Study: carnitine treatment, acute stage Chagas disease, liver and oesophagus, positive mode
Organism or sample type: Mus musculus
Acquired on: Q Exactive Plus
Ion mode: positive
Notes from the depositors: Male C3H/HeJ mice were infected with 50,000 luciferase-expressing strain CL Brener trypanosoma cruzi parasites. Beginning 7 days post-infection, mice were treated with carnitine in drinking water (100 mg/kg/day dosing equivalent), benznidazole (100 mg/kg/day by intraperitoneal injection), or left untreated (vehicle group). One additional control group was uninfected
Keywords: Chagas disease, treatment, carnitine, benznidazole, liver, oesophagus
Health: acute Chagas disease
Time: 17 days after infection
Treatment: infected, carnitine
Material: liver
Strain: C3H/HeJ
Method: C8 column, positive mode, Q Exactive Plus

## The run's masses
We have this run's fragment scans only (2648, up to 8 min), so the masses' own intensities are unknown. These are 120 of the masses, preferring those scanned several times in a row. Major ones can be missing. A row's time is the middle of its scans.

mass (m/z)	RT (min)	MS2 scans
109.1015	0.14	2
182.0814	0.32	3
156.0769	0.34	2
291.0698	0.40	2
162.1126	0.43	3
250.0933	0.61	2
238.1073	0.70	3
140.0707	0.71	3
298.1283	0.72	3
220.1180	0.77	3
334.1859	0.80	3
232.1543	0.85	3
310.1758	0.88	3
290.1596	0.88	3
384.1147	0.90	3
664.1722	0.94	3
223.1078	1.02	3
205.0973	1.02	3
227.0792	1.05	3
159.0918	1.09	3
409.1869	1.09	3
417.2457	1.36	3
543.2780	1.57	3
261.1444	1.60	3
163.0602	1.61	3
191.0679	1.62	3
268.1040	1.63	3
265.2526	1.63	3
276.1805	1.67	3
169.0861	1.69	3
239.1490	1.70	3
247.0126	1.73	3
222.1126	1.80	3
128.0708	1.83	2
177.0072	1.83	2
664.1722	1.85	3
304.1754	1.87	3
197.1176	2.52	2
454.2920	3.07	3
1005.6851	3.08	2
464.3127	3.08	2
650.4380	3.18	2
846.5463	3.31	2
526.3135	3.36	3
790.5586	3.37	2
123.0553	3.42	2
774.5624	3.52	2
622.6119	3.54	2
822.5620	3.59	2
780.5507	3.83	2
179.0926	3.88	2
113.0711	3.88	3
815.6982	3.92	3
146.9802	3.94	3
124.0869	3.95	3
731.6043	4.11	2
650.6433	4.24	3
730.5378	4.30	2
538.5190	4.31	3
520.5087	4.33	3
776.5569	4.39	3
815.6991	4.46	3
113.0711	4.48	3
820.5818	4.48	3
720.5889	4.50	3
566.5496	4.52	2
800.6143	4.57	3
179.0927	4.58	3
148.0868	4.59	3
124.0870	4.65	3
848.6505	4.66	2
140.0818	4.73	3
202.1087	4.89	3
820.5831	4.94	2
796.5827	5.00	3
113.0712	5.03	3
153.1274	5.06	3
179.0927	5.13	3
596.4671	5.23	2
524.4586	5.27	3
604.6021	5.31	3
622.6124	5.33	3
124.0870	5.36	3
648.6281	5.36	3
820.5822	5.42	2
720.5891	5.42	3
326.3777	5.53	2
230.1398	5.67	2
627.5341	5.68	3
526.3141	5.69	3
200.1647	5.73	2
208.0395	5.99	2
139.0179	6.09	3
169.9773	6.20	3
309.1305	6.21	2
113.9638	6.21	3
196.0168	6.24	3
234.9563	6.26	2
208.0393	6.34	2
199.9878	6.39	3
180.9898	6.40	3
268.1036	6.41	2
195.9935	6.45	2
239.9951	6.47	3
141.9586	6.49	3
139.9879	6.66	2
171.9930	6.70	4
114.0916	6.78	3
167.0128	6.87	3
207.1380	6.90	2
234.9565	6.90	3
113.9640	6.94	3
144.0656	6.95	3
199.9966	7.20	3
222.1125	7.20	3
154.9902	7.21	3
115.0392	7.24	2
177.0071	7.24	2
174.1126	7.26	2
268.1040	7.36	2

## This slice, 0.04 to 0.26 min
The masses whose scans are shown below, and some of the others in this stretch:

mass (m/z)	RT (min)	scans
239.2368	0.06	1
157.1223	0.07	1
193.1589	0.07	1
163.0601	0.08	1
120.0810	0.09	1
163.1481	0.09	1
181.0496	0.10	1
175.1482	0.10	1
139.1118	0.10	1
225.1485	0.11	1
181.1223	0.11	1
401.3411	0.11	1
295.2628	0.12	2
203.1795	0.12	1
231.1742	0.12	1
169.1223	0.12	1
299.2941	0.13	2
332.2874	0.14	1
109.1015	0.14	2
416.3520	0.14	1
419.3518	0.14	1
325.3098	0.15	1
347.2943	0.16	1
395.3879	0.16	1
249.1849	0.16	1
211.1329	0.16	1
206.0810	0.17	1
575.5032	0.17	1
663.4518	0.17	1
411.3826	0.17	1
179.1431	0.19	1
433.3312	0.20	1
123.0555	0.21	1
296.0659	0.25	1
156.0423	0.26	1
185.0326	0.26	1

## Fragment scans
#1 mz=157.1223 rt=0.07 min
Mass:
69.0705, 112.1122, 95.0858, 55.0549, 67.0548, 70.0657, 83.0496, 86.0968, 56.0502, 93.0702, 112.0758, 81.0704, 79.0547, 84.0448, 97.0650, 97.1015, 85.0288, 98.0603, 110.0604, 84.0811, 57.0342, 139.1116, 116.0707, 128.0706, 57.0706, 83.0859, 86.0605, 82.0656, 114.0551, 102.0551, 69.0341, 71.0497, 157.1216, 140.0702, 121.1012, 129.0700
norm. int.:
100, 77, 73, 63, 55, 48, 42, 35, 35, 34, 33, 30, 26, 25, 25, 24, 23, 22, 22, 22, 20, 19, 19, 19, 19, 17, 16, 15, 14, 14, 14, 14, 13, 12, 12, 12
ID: Mass differences fit H2O to 139.1116, 2 H2O to 121.1012, C2H4O2 to 97.1015. By mass alone: 112.1122 C7H14N+, 112.0758 C6H10NO+, 98.0603 C5H8NO+, 97.1015 C7H13+, 97.0650 C6H9O+, 95.0858 C7H11+, 86.0968 C5H12N+, 86.0605 C4H8NO+, 85.0288 C4H5O2+, 84.0811 C5H10N+, 84.0448 C4H6NO+, 83.0859 C6H11+, 83.0496 C5H7O+, 82.0656 C5H8N+, 81.0704 C6H9+, 71.0497 C4H7O+, 69.0705 C5H9+, 69.0341 C4H5O+, 67.0548 C5H7+, 57.0706 C4H9+, 57.0342 C3H5O+, 55.0549 C4H7+.

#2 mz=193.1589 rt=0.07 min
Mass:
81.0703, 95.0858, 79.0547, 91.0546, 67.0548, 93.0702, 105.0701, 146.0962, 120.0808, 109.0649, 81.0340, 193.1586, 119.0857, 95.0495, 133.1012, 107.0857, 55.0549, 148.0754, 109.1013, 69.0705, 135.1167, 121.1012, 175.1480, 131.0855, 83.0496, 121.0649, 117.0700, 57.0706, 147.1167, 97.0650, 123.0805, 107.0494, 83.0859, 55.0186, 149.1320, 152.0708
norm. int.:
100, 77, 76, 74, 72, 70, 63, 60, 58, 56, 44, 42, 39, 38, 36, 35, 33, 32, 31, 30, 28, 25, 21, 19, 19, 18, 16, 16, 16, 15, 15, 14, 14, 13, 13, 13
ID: Mass differences fit H2O to 175.1480, C2H6O to 147.1167. By mass alone: 149.1320 C11H17+, 147.1167 C11H15+, 135.1167 C10H15+, 133.1012 C10H13+, 121.1012 C9H13+, 120.0808 C8H10N+, 119.0857 C9H11+, 109.1013 C8H13+, 109.0649 C7H9O+, 107.0857 C8H11+, 107.0494 C7H7O+, 105.0701 C8H9+, 97.0650 C6H9O+, 95.0858 C7H11+, 95.0495 C6H7O+, 93.0702 C7H9+, 91.0546 C7H7+, 83.0859 C6H11+, 83.0496 C5H7O+, 81.0703 C6H9+, 81.0340 C5H5O+, 79.0547 C6H7+, 69.0705 C5H9+, 67.0548 C5H7+, 57.0706 C4H9+, 55.0549 C4H7+, 55.0186 C3H3O+.

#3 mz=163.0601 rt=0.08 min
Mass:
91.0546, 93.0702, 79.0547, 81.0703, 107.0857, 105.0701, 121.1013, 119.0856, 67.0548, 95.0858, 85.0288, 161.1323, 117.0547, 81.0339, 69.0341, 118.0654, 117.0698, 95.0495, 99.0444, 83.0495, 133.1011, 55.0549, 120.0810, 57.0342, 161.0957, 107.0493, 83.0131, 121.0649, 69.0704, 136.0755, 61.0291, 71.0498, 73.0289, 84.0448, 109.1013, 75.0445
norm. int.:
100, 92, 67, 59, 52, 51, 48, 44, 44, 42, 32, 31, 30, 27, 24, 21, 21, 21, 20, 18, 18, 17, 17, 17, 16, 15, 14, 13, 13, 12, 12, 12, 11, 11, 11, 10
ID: Mass differences fit CH2O2 to 117.0547, CH2O2 + H2O to 99.0444. By mass alone: 117.0547 C5H9O3+, 99.0444 C5H7O2+, 95.0495 C6H7O+, 93.0702 C7H9+, 85.0288 C4H5O2+, 84.0448 C4H6NO+, 83.0495 C5H7O+, 75.0445 C3H7O2+, 73.0289 C3H5O2+, 71.0498 C4H7O+, 69.0341 C4H5O+, 61.0291 C2H5O2+, 57.0342 C3H5O+, 55.0549 C4H7+.

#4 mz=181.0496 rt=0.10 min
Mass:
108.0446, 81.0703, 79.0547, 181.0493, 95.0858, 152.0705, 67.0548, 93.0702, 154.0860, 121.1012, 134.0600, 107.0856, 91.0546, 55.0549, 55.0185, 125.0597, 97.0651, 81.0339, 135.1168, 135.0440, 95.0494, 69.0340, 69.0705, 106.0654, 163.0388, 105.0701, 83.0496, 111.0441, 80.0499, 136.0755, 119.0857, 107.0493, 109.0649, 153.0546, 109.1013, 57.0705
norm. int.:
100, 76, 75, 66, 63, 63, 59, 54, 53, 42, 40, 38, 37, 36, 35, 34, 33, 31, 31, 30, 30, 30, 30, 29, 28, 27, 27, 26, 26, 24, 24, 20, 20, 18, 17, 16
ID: Ion formula probably C9H9O4+. This spectrum alone may not be enough to confirm it.

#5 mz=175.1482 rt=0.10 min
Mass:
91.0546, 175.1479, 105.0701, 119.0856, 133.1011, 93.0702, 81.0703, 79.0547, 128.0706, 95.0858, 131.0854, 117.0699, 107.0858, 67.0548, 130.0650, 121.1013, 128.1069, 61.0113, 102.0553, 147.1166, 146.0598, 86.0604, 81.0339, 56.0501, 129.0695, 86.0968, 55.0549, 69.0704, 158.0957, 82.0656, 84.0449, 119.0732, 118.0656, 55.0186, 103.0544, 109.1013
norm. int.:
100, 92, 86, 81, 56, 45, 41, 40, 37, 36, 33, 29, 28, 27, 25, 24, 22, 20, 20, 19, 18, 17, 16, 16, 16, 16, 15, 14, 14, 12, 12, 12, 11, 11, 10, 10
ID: Mass differences fit C2H4 to 147.1166, C3H6 to 133.1011, C4H8 to 119.0856, C5H8 to 107.0858. By mass alone: 147.1166 C11H15+, 133.1011 C10H13+, 131.0854 C10H11+, 121.1013 C9H13+, 119.0856 C9H11+, 117.0699 C9H9+, 109.1013 C8H13+, 107.0858 C8H11+, 105.0701 C8H9+, 103.0544 C8H7+, 95.0858 C7H11+, 93.0702 C7H9+, 91.0546 C7H7+, 81.0703 C6H9+, 79.0547 C6H7+, 69.0704 C5H9+, 67.0548 C5H7+, 55.0549 C4H7+.

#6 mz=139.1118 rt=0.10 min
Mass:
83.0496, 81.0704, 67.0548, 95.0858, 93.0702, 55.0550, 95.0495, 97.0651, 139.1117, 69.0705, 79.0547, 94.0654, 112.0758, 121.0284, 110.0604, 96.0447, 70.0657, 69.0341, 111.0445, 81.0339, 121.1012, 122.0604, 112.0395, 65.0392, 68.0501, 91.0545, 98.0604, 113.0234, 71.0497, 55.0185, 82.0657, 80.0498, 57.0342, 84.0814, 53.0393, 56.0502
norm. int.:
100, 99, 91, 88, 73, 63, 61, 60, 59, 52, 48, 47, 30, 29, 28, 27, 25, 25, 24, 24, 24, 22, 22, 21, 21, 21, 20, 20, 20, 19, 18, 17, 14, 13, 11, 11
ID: Mass differences fit H2O to 121.1012, C3H6 to 97.0651, C2H6O to 93.0702, C4H8 to 83.0496. By mass alone: 121.1012 C9H13+, 97.0651 C6H9O+, 95.0858 C7H11+, 95.0495 C6H7O+, 94.0654 C6H8N+, 93.0702 C7H9+, 84.0814 C5H10N+, 83.0496 C5H7O+, 82.0657 C5H8N+, 81.0704 C6H9+, 81.0339 C5H5O+, 80.0498 C5H6N+, 79.0547 C6H7+, 71.0497 C4H7O+, 70.0657 C4H8N+, 69.0705 C5H9+, 69.0341 C4H5O+, 68.0501 C4H6N+, 67.0548 C5H7+, 65.0392 C5H5+, 57.0342 C3H5O+, 55.0550 C4H7+, 55.0185 C3H3O+, 53.0393 C4H5+.

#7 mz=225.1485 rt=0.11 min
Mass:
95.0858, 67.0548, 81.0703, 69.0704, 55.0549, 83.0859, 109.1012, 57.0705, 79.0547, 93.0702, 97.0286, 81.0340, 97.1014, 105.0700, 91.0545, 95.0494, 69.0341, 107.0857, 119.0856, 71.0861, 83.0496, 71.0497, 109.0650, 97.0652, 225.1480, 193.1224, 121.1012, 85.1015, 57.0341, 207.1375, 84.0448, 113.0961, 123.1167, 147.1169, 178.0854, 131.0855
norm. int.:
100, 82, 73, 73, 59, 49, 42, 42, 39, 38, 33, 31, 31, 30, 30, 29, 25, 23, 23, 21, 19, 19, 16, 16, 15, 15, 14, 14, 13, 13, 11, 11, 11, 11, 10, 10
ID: Ion C13H21O3+, likely [M+H]+ of C13H20O3; structure open. (p = 0.86). Class: Fatty Acyls.
Fragment ions: 55.0549 = C4H7+; 57.0341 = C3H5O+; 57.0705 = C4H9+; 67.0548 = C5H7+; 69.0341 = C4H5O+; 69.0704 = C5H9+; 71.0497 = C4H7O+; 71.0861 = C5H11+; 79.0547 = C6H7+; 81.0340 = C5H5O+; 81.0703 = C6H9+; 83.0496 = C5H7O+; 83.0859 = C6H11+; 85.1015 = C6H13+; 91.0545 = C7H7+; 93.0702 = C7H9+; 95.0494 = C6H7O+; 95.0858 = C7H11+; 97.0286 = C5H5O2+; 97.0652 = C6H9O+; 97.1014 = C7H13+; 105.0700 = C8H9+; 107.0857 = C8H11+; 109.0650 = C7H9O+; 109.1012 = C8H13+; 113.0961 = C7H13O+; 119.0856 = C9H11+; 121.1012 = C9H13+; 123.1167 = C9H15+; 131.0855 = C10H11+; 147.1169 = C11H15+ (loss of C2H6O3); 193.1224 = C12H17O2+ (loss of CH4O); 207.1375 = C13H19O2+ (loss of H2O); 225.1480 = precursor
Ranked candidates for C13H20O3 [M+H]+: 0.33 methyl 8-(furan-2-yl)octanoate, COC(=O)CCCCCCCc1ccco1; 0.03 Methyl jasmonate, CCC=CCC1C(=O)CCC1CC(=O)OC; 0.64 not listed

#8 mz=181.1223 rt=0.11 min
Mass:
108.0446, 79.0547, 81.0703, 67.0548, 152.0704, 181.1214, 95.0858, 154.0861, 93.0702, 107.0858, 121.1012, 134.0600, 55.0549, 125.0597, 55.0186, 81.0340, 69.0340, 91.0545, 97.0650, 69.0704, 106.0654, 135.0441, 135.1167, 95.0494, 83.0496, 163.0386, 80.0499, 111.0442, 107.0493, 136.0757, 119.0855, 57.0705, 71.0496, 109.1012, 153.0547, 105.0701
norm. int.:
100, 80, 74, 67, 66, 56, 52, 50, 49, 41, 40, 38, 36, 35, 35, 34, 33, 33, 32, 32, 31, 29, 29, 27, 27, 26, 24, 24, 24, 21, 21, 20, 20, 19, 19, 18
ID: The ion is C11H17O2+. (p = 1.00).
Fragment ions: 55.0186 = C3H3O+; 55.0549 = C4H7+; 57.0705 = C4H9+; 67.0548 = C5H7+; 69.0340 = C4H5O+; 69.0704 = C5H9+; 71.0496 = C4H7O+; 79.0547 = C6H7+; 81.0340 = C5H5O+; 81.0703 = C6H9+; 83.0496 = C5H7O+ (loss of C6H10O); 91.0545 = C7H7+ (loss of C4H10O2); 93.0702 = C7H9+ (loss of C4H8O2); 95.0494 = C6H7O+ (loss of C5H10O); 95.0858 = C7H11+ (loss of C4H6O2); 97.0650 = C6H9O+ (loss of C5H8O); 105.0701 = C8H9+ (loss of C3H8O2); 107.0493 = C7H7O+ (loss of C4H10O); 107.0858 = C8H11+ (loss of C3H6O2); 109.1012 = C8H13+ (loss of C3H4O2); 111.0442 = C6H7O2+ (loss of C5H10); 119.0855 = C9H11+ (loss of C2H6O2); 121.1012 = C9H13+ (loss of C2H4O2); 125.0597 = C7H9O2+ (loss of C4H8); 135.1167 = C10H15+ (loss of CH2O2); 181.1214 = precursor

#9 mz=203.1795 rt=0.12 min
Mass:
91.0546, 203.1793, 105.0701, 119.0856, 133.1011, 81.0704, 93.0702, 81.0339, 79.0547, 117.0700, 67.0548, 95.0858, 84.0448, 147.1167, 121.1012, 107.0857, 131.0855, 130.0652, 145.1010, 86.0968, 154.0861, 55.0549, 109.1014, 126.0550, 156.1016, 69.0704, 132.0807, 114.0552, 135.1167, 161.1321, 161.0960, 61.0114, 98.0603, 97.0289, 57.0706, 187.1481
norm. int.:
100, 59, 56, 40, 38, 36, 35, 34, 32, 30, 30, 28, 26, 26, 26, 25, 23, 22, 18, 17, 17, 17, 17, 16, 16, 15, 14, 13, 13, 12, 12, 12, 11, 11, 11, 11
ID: Mass differences fit C3H6 to 161.1321, C4H8 to 147.1167, C5H8 to 135.1167. By mass alone: 161.1321 C12H17+, 147.1167 C11H15+, 145.1010 C11H13+, 135.1167 C10H15+, 133.1011 C10H13+, 131.0855 C10H11+, 121.1012 C9H13+, 119.0856 C9H11+, 117.0700 C9H9+, 109.1014 C8H13+, 107.0857 C8H11+, 105.0701 C8H9+, 95.0858 C7H11+, 93.0702 C7H9+, 91.0546 C7H7+, 81.0704 C6H9+, 79.0547 C6H7+, 69.0704 C5H9+, 67.0548 C5H7+, 57.0706 C4H9+, 55.0549 C4H7+.

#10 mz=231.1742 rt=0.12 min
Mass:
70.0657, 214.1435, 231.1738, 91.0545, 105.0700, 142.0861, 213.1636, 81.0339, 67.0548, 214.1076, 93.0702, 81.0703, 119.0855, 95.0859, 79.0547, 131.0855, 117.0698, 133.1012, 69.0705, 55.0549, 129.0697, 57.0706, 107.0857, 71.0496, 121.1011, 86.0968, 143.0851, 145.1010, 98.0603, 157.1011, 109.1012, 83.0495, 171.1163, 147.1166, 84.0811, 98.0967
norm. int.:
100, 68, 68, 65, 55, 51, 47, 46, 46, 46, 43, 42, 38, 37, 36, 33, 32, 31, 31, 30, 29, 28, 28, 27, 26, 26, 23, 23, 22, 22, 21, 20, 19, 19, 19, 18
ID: Mass differences fit H2O to 213.1636. By mass alone: 157.1011 C12H13+, 147.1166 C11H15+, 145.1010 C11H13+, 143.0851 C11H11+, 133.1012 C10H13+, 131.0855 C10H11+, 129.0697 C10H9+, 121.1011 C9H13+, 119.0855 C9H11+, 117.0698 C9H9+, 109.1012 C8H13+, 107.0857 C8H11+, 105.0700 C8H9+, 95.0859 C7H11+, 93.0702 C7H9+, 91.0545 C7H7+, 83.0495 C5H7O+, 81.0703 C6H9+, 81.0339 C5H5O+, 79.0547 C6H7+, 71.0496 C4H7O+, 69.0705 C5H9+, 67.0548 C5H7+, 57.0706 C4H9+, 55.0549 C4H7+.

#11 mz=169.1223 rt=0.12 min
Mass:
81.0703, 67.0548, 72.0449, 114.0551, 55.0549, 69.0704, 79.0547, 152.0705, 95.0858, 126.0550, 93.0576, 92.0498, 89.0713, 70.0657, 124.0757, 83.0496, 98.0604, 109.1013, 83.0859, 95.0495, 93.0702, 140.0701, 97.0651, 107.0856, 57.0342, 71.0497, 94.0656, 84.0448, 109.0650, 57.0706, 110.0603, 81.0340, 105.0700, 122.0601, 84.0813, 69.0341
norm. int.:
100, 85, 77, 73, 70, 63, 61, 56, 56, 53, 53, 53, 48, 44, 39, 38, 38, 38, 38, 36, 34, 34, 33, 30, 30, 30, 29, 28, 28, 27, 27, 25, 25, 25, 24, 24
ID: Mass differences fit C2H4O2 to 109.1013. By mass alone: 110.0603 C6H8NO+, 109.1013 C8H13+, 109.0650 C7H9O+, 107.0856 C8H11+, 98.0604 C5H8NO+, 97.0651 C6H9O+, 95.0858 C7H11+, 95.0495 C6H7O+, 94.0656 C6H8N+, 93.0702 C7H9+, 83.0859 C6H11+, 83.0496 C5H7O+, 81.0703 C6H9+, 81.0340 C5H5O+, 79.0547 C6H7+, 71.0497 C4H7O+, 69.0704 C5H9+, 69.0341 C4H5O+, 67.0548 C5H7+, 57.0706 C4H9+, 57.0342 C3H5O+, 55.0549 C4H7+.

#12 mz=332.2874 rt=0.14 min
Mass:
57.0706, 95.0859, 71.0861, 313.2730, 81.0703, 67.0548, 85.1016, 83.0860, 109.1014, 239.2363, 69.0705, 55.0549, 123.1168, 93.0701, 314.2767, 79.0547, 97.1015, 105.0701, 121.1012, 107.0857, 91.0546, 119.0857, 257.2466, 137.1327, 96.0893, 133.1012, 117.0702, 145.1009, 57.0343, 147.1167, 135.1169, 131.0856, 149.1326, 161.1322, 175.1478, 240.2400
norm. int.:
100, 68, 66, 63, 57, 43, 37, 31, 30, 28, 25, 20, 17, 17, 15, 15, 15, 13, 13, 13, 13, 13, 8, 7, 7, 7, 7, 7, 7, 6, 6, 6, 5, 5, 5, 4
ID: Ion formula probably C19H39O4+. What was isolated is the M+1 isotope of that ion. (p = 0.79)

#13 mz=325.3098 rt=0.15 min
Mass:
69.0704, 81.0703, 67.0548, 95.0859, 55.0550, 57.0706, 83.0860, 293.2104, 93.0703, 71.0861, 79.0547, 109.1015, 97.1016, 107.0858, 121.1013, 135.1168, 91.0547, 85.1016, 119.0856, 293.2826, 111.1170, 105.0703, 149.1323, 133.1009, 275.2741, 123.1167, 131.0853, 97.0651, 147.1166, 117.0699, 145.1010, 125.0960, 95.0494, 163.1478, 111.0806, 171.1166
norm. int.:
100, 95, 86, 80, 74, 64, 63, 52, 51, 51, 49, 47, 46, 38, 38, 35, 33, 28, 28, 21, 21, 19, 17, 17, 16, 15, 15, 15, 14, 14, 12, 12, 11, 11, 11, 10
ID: The ion is C21H41O2+. (p = 0.95).
Fragment ions: 55.0550 = C4H7+; 57.0706 = C4H9+; 67.0548 = C5H7+; 69.0704 = C5H9+; 71.0861 = C5H11+; 79.0547 = C6H7+; 81.0703 = C6H9+; 83.0860 = C6H11+; 85.1016 = C6H13+; 91.0547 = C7H7+; 93.0703 = C7H9+; 95.0494 = C6H7O+; 95.0859 = C7H11+; 97.0651 = C6H9O+; 97.1016 = C7H13+; 105.0703 = C8H9+; 107.0858 = C8H11+; 109.1015 = C8H13+; 111.0806 = C7H11O+; 111.1170 = C8H15+; 119.0856 = C9H11+; 121.1013 = C9H13+; 123.1167 = C9H15+; 125.0960 = C8H13O+; 133.1009 = C10H13+; 135.1168 = C10H15+; 147.1166 = C11H15+; 149.1323 = C11H17+; 163.1478 = C12H19+; 275.2741 = C20H35+

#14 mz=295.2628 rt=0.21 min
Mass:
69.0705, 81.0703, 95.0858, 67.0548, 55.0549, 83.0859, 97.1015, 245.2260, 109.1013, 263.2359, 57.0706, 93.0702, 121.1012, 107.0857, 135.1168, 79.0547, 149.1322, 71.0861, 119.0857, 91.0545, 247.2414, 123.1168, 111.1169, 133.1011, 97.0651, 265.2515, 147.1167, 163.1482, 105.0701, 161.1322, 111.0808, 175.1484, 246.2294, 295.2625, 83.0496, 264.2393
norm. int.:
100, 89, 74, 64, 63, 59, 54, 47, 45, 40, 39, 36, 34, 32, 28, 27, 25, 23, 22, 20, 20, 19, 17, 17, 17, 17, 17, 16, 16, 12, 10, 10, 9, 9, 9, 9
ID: A weak lead: FA 18:1;O methyl ester, C19H36O3, [M+H-H2O]+. (p = 0.66).
Fragment ions: 55.0549 = C4H7+; 57.0706 = C4H9+; 67.0548 = C5H7+; 69.0705 = C5H9+; 71.0861 = C5H11+; 79.0547 = C6H7+; 81.0703 = C6H9+; 83.0496 = C5H7O+; 83.0859 = C6H11+; 91.0545 = C7H7+; 93.0702 = C7H9+; 95.0858 = C7H11+; 97.0651 = C6H9O+; 97.1015 = C7H13+; 105.0701 = C8H9+; 107.0857 = C8H11+; 109.1013 = C8H13+; 111.0808 = C7H11O+; 111.1169 = C8H15+; 119.0857 = C9H11+; 121.1012 = C9H13+; 123.1168 = C9H15+; 133.1011 = C10H13+; 135.1168 = C10H15+; 147.1167 = C11H15+; 149.1322 = C11H17+; 161.1322 = C12H17+; 163.1482 = C12H19+; 245.2260 = C18H29+; 247.2414 = C18H31+ (loss of CH4O2); 295.2625 = precursor

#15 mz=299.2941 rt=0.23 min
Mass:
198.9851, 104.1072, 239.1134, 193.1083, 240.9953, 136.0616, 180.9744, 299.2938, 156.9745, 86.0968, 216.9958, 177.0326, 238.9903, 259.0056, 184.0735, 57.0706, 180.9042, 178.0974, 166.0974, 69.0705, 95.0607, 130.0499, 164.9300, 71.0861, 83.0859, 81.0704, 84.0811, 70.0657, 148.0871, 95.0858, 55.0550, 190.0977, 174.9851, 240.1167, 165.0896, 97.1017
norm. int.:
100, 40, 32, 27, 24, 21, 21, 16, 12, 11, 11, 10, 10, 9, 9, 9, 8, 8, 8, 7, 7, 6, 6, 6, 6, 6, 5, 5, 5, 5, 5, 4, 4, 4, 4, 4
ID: By mass alone: 95.0607 C5H7N2+, 86.0968 C5H12N+, 84.0811 C5H10N+, 83.0859 C6H11+, 81.0704 C6H9+, 71.0861 C5H11+, 70.0657 C4H8N+, 69.0705 C5H9+, 57.0706 C4H9+.

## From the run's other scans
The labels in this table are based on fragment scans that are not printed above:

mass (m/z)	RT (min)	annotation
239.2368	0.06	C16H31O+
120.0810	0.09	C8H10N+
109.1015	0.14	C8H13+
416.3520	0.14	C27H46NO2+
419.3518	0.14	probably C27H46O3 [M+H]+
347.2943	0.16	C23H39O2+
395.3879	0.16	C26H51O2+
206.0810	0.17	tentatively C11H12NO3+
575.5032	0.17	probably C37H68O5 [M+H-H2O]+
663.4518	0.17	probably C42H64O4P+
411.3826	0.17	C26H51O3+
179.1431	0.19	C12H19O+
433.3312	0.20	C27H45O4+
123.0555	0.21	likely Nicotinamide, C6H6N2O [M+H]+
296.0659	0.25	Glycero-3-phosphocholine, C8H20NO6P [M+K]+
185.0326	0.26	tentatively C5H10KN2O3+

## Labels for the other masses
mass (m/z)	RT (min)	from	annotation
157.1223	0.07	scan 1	not assigned
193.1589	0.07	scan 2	not assigned
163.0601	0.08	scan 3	not assigned
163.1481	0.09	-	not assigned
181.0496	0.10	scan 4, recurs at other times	tentatively C9H9O4+ (perhaps background, or a peak's tail)
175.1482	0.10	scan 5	not assigned
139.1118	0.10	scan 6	not assigned
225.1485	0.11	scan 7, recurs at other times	probably C13H20O3 [M+H]+ (perhaps background, or a peak's tail)
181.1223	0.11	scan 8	C11H17O2+
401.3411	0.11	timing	probably [M+H-H2O]+ of the molecule that gives 419.3518 (C27H46O3)
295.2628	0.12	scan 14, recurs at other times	tentatively FA 18:1;O methyl ester, C19H36O3 [M+H-H2O]+ (perhaps background, or a peak's tail)
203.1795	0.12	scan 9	not assigned
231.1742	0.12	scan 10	not assigned
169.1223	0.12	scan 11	not assigned
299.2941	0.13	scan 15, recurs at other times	not assigned (perhaps background, or a peak's tail)
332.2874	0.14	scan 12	perhaps an isotope peak of C19H39O4+
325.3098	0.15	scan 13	C21H41O2+
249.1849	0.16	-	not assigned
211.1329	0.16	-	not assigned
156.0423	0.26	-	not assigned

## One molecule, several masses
- At 0.14 min, 2 masses probably come from one molecule, C27H46O3: 419.3518 [M+H]+ and 401.3411 [M+H-H2O]+.